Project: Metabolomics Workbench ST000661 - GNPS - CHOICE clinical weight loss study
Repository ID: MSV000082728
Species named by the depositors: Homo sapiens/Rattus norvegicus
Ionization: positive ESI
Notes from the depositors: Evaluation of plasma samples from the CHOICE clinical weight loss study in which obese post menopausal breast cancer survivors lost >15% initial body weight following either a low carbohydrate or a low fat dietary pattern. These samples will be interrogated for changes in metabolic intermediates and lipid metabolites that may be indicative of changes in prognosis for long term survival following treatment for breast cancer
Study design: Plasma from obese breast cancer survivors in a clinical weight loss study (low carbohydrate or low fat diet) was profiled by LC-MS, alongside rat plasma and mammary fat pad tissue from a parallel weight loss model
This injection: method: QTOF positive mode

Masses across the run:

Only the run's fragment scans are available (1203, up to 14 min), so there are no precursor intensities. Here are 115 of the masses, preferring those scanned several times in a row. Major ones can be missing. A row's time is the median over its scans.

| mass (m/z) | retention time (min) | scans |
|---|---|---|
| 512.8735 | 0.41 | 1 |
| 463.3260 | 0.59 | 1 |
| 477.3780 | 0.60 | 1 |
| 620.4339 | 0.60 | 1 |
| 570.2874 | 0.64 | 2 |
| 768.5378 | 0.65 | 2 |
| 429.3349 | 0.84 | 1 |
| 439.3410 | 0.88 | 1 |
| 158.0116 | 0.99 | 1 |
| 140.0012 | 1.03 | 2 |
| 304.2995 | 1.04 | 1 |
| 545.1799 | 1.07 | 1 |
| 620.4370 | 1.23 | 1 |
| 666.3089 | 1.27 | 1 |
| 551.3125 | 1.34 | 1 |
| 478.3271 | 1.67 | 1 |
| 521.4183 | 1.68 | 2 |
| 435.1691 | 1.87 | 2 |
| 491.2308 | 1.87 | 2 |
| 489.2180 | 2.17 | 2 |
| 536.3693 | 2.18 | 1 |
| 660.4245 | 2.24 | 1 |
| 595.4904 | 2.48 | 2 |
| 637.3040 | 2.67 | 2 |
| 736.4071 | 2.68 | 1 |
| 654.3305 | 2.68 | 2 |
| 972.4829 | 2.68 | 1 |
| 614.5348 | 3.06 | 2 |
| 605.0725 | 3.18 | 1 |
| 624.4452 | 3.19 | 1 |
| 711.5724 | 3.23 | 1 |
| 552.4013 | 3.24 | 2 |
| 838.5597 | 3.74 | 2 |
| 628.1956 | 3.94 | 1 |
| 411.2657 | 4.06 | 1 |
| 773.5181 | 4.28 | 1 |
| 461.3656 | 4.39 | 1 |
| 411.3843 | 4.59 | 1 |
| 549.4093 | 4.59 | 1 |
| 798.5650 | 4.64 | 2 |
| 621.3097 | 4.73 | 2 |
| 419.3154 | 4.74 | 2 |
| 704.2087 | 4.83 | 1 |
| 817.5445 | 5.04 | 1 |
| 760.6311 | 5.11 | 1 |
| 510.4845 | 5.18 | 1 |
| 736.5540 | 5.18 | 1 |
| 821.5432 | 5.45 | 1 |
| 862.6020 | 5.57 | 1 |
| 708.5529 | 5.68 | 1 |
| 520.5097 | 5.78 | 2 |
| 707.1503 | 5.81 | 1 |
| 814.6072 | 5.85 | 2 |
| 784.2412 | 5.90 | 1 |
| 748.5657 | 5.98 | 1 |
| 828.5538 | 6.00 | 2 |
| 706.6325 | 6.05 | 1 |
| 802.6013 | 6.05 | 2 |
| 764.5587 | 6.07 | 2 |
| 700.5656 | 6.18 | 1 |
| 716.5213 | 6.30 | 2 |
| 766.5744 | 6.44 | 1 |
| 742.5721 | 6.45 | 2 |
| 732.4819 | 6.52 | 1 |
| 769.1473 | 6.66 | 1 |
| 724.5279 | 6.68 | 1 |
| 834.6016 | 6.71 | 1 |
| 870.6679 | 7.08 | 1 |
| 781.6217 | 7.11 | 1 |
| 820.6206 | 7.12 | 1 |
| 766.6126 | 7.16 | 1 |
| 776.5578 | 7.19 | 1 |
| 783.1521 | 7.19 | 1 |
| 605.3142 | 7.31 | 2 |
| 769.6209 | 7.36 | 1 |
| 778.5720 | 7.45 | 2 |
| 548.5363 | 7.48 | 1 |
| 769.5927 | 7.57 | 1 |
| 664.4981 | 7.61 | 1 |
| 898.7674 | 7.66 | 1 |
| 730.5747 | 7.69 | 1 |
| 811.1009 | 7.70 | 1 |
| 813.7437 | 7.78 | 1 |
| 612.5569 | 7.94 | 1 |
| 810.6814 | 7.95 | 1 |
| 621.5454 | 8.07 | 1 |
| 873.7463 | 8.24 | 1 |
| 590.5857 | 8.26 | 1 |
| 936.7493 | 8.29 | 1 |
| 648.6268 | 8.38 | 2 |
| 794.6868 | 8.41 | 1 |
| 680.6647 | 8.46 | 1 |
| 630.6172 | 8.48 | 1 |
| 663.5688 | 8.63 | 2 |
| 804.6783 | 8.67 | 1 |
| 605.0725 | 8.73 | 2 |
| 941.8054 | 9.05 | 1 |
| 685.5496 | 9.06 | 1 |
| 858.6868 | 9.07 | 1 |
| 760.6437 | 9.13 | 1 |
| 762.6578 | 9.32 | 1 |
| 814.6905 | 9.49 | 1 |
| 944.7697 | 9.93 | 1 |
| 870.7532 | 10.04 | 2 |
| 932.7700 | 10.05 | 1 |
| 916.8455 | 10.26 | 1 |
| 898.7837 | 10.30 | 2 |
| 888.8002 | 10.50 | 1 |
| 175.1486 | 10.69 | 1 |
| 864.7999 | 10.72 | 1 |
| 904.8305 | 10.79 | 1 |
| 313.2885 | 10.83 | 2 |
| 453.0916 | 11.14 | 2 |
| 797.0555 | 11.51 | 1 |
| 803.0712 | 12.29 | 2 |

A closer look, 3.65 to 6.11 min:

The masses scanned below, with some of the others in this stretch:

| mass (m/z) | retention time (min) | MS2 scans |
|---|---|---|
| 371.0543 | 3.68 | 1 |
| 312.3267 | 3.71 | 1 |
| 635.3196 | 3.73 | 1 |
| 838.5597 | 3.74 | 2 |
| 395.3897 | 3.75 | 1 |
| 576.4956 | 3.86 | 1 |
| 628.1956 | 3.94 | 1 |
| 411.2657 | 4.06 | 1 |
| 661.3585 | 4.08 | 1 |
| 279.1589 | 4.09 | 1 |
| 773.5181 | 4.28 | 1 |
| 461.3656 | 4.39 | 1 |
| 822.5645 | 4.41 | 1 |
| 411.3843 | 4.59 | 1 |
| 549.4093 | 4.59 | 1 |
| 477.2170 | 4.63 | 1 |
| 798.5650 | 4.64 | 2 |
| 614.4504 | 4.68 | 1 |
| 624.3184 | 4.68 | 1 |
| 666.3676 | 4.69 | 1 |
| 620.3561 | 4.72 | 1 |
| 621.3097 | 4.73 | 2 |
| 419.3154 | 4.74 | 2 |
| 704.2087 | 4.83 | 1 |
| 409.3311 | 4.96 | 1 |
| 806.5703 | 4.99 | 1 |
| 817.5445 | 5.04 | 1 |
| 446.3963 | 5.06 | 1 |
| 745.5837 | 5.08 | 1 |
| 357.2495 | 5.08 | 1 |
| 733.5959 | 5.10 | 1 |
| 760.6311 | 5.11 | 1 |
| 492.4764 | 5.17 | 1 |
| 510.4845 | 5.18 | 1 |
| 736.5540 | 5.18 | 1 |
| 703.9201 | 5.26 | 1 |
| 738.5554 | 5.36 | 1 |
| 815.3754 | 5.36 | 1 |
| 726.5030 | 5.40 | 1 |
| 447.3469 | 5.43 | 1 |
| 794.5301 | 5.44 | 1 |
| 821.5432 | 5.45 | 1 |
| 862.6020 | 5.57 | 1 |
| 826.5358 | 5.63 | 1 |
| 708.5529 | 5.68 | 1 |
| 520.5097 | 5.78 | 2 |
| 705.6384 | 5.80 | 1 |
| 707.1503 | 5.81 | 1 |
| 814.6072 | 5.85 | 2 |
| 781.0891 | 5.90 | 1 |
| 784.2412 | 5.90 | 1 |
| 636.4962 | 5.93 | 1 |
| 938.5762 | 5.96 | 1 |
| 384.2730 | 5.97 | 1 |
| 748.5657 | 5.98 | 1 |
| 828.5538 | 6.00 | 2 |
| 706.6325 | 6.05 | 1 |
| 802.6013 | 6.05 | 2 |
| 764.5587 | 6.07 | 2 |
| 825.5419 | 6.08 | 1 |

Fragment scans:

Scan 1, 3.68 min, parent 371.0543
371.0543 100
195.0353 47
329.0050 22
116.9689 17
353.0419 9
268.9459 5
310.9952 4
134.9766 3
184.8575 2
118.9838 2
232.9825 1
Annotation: Reads as metal adduct ion.

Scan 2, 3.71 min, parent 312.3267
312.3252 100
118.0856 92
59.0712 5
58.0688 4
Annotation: Tentative composition C20H42NO+. A better scan would help confirm this.

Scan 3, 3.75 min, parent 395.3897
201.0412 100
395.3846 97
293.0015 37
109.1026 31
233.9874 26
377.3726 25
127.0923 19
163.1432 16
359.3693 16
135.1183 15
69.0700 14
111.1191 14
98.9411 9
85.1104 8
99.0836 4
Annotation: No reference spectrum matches. No formula scored well. Precursor loses 2 H2O to 359.3693. Small ions: 69.0700 C5H9+.

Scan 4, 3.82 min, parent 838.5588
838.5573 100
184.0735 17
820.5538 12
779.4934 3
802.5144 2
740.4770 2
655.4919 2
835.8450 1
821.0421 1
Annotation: C46H81NO10P+; most likely C46H80NO10P as [M+H]+. No structure assigned. Likely class: Glycerophospholipids.
Peak assignments: 184.0735 C5H15NO4P+ | 740.4770 C44H69O7P+• | 802.5144 C46H75O9P+• | 820.5538 C46H79NO9P+ (loss of H2O) | 838.5573 C46H81NO10P+ precursor

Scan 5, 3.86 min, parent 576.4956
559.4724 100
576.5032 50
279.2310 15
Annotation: C36H66NO4+; most likely C36H62O4 as [M+NH4]+. No structure assigned.
Structure candidates for C36H62O4 [M+NH4]+, most likely first: CCCCCC1C=CC2C(C=CC(CCCCCCCC(=O)O)C2CCCCCCCC(=O)O)C1CCCCC (9%) | CCCCCC=CCC=CCC=CCC=CCCCC(=O)OCCCCCCCCCCCCCCCC(=O)O (3%) | other (88%)
Peak assignments: 279.2310 C18H31O2+ | 559.4724 C36H63O4+ (loss of NH3) | 576.5032 C36H66NO4+ precursor

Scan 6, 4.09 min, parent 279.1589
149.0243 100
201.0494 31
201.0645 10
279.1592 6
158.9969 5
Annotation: C16H23O4+; most likely C16H22O4 as [M+H]+. No structure assigned. Likely class: Benzene and substituted derivatives.
Structure candidates for C16H22O4 [M+H]+, most likely first: Octyl hydrogen phthalate, CCCCCCCCOC(=O)c1ccccc1C(=O)O (26%) | Diisobutyl phthalate, CC(C)COC(=O)c1ccccc1C(=O)OCC(C)C (6%) | Dibutyl phthalate, CCCCOC(=O)c1ccccc1C(=O)OCCCC (5%) | other (63%)
Peak assignments: 149.0243 C8H5O3+ | 279.1592 C16H23O4+ precursor

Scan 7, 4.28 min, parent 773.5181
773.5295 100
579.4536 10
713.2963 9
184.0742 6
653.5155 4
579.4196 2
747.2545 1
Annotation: Tentative composition C41H75NO10P+. What was isolated is the M+1 isotope of that ion.

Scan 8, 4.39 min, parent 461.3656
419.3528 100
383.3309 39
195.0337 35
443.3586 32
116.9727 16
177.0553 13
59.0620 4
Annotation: C29H49O4+; most likely C29H48O4 as [M+H]+. No structure assigned.
Structure candidates for C29H48O4 [M+H]+, most likely first: Cc1c(O)c(C)c(C(=O)O)c2c1CCC(C)(CCCC(C)CCCC(C)CCCC(C)C)O2 (5%) | Cc1c(C)c2c(c(C(=O)O)c1O)CCC(C)(CCCC(C)CCCC(C)CCCC(C)C)O2 (5%) | other (90%)
Peak assignments: 177.0553 C10H9O3+ | 383.3309 C27H43O+ (loss of C2H6O3) | 419.3528 C27H47O3+ (loss of C2H2O)

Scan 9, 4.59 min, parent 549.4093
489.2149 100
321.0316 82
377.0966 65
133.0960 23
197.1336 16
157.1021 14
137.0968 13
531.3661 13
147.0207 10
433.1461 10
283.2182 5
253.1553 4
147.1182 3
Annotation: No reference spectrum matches. No formula scored well. Small ions: 157.1021 C12H13+, 137.0968 C9H13O+.

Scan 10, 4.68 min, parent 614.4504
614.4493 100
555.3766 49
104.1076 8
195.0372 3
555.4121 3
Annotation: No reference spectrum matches. No formula scored well. Precursor loses C3H9N to 555.3766. Small ions: 104.1076 C5H14NO+. Possible markers: 104.1076 (choline).

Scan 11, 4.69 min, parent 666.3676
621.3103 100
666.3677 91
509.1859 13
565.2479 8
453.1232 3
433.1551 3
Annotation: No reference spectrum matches. Formula candidates: C31H56NO14+, score 0.39. Precursor loses C2H7N to 621.3103.

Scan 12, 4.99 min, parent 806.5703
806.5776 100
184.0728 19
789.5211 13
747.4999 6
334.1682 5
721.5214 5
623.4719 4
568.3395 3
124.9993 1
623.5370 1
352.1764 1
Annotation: C46H81NO8P+; most likely C46H80NO8P as [M+H]+. No structure assigned. Likely class: Glycerophospholipids.
Peak assignments: 124.9993 C2H6O4P+ | 184.0728 C5H15NO4P+ | 334.1682 C19H27O3P+• | 568.3395 C30H51NO7P+ | 747.4999 C43H72O8P+ (loss of C3H9N) | 806.5776 C46H81NO8P+ precursor

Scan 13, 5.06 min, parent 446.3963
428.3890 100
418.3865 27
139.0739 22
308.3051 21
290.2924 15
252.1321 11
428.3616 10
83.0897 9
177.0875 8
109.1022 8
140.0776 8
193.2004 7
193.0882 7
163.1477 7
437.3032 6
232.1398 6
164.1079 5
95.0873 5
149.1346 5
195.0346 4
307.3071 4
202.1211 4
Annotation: Tentative composition C29H52NO2+. A better scan would help confirm this.

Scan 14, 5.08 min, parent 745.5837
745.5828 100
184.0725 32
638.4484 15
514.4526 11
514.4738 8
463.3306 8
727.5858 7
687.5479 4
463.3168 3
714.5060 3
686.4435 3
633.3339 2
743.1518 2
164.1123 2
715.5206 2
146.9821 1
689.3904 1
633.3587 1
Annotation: Probably SM 36:2;O3, C41H81N2O7P, as [M+H]+.
Peak assignments: 463.3168 C24H48O6P+ | 463.3306 C23H48N2O5P+ | 687.5479 C38H76N2O6P+ (loss of C3H6O) | 745.5828 C41H82N2O7P+ precursor

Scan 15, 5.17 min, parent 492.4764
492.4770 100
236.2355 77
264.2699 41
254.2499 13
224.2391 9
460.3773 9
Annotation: The ion is C32H62NO2+.

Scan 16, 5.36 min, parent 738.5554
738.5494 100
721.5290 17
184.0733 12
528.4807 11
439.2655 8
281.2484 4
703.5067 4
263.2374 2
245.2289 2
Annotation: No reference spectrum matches. Formula candidates: C48H72N3O3+, score 0.62. Under C48H72N3O3+: peaks explained: 721.5290 C48H69N2O3+, 528.4807 C35H62NO2+, 439.2655 C31H35O2+, 281.2484 C18H33O2+, 263.2374 C18H31O+. Precursor loses NH3 to 721.5290.

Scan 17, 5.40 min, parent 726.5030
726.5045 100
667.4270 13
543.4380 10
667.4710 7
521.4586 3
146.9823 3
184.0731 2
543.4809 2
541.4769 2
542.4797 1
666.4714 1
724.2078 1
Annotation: The ion is C38H74NNaO8P+. Likely class: Glycerophospholipids.
Peak assignments: 146.9823 C2H5NaO4P+ | 542.4797 C32H64NO5+ | 543.4380 C33H60NaO4+ | 543.4809 C36H63O3+ | 726.5045 C38H74NNaO8P+ precursor

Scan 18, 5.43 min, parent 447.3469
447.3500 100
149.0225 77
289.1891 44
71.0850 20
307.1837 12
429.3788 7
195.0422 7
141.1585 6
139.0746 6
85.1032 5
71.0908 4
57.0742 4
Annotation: C28H47O4+; most likely C28H46O4 as [M+H]+. No structure assigned.

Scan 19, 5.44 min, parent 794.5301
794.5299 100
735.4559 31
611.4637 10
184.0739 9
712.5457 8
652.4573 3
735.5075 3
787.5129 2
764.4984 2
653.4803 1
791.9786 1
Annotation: C42H78NNaO9P+; most likely C42H78NO9P as [M+Na]+. No structure assigned. Likely class: Glycerophospholipids.
Peak assignments: 735.4559 C39H69NaO9P+ (loss of C3H9N) | 794.5299 C42H78NNaO9P+ precursor

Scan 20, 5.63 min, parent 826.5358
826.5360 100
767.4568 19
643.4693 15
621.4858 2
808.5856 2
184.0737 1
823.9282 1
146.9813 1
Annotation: The ion is C46H78NNaO8P+.

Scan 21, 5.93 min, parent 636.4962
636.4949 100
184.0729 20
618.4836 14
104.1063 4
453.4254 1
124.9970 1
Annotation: Probably LPC 26:0, C34H70NO7P, as [M+H]+.
Peak assignments: 104.1063 C5H14NO+ | 184.0729 C5H15NO4P+ | 618.4836 C34H69NO6P+ (loss of H2O) | 636.4949 C34H71NO7P+ precursor

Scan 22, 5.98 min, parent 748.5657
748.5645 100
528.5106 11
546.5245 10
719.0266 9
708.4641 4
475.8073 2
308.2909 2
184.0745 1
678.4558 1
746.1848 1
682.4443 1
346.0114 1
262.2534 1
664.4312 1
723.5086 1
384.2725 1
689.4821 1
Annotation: Tentative composition C44H79NO6P+. A better scan would help confirm this.

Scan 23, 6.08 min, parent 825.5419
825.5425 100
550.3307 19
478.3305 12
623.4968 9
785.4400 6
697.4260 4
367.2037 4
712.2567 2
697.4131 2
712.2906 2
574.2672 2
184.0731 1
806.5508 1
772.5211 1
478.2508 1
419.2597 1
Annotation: Tentative composition C44H78N2O10P+. A better scan would help confirm this.
Peak assignments: 184.0731 C5H15NO4P+ | 478.3305 C24H49NO6P+ | 550.3307 C30H49NO6P+ | 697.4131 C37H62O10P+ | 697.4260 C41H62O7P+ | 825.5425 C44H78N2O10P+ precursor

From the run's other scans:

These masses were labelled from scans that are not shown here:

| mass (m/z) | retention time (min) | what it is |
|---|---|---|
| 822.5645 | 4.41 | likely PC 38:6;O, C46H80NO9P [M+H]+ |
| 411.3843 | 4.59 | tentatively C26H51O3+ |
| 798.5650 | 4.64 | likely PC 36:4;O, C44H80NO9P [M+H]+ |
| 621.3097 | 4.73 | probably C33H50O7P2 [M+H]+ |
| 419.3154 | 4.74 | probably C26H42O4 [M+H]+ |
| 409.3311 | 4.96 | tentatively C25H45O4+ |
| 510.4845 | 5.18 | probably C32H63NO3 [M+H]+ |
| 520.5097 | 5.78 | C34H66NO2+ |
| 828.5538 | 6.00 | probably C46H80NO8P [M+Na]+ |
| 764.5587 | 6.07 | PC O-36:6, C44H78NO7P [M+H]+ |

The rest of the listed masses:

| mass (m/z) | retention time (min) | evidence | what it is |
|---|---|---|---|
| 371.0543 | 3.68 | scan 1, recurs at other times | probably a metal adduct ion (perhaps background, or a peak's tail) |
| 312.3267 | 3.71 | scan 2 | tentatively C20H42NO+ |
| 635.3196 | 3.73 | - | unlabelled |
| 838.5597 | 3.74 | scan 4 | probably C46H80NO10P [M+H]+ |
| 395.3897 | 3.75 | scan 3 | unlabelled |
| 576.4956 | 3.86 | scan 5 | probably C36H62O4 [M+NH4]+ |
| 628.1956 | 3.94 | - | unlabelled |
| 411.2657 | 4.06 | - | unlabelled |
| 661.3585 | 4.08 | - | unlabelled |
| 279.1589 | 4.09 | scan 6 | probably C16H22O4 [M+H]+ |
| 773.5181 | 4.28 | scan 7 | perhaps an isotope peak of C41H75NO10P+ |
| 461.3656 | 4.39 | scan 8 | probably C29H48O4 [M+H]+ |
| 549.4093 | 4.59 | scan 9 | unlabelled |
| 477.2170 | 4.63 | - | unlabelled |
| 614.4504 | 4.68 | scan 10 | unlabelled |
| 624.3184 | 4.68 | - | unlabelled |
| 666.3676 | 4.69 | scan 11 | unlabelled |
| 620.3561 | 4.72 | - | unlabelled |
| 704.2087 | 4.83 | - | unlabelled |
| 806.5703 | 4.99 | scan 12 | probably C46H80NO8P [M+H]+ |
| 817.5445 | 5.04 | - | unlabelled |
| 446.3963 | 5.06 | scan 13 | tentatively C29H52NO2+ |
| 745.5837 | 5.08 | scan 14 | likely SM 36:2;O3, C41H81N2O7P [M+H]+ |
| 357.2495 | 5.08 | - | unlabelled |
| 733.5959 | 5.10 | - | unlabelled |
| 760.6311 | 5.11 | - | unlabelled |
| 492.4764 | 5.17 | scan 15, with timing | probably [M+H-H2O]+ of the molecule that gives 510.4845 (C32H63NO3) |
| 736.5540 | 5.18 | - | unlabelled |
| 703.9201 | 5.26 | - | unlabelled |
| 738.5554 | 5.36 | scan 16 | unlabelled |
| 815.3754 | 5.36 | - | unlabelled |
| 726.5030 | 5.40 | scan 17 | C38H74NNaO8P+ |
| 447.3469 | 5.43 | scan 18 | probably C28H46O4 [M+H]+ |
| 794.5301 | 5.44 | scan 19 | probably C42H78NO9P [M+Na]+ |
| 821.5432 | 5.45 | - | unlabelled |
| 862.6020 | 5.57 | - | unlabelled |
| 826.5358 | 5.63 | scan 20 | probably C46H78NNaO8P+ |
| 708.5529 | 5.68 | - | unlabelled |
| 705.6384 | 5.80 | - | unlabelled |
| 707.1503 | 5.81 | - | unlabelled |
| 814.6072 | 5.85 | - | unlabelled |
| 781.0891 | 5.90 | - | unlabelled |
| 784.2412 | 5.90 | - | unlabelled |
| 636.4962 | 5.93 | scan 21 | likely LPC 26:0, C34H70NO7P [M+H]+ |
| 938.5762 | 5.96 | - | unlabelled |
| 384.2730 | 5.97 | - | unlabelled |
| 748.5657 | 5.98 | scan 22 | tentatively C44H79NO6P+ |
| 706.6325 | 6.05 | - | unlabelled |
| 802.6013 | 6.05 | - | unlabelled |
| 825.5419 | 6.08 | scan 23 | tentatively C44H78N2O10P+ |

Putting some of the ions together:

- At 5.18 min, 2 masses probably come from one molecule, C32H63NO3: 510.4845 [M+H]+ and 492.4764 [M+H-H2O]+.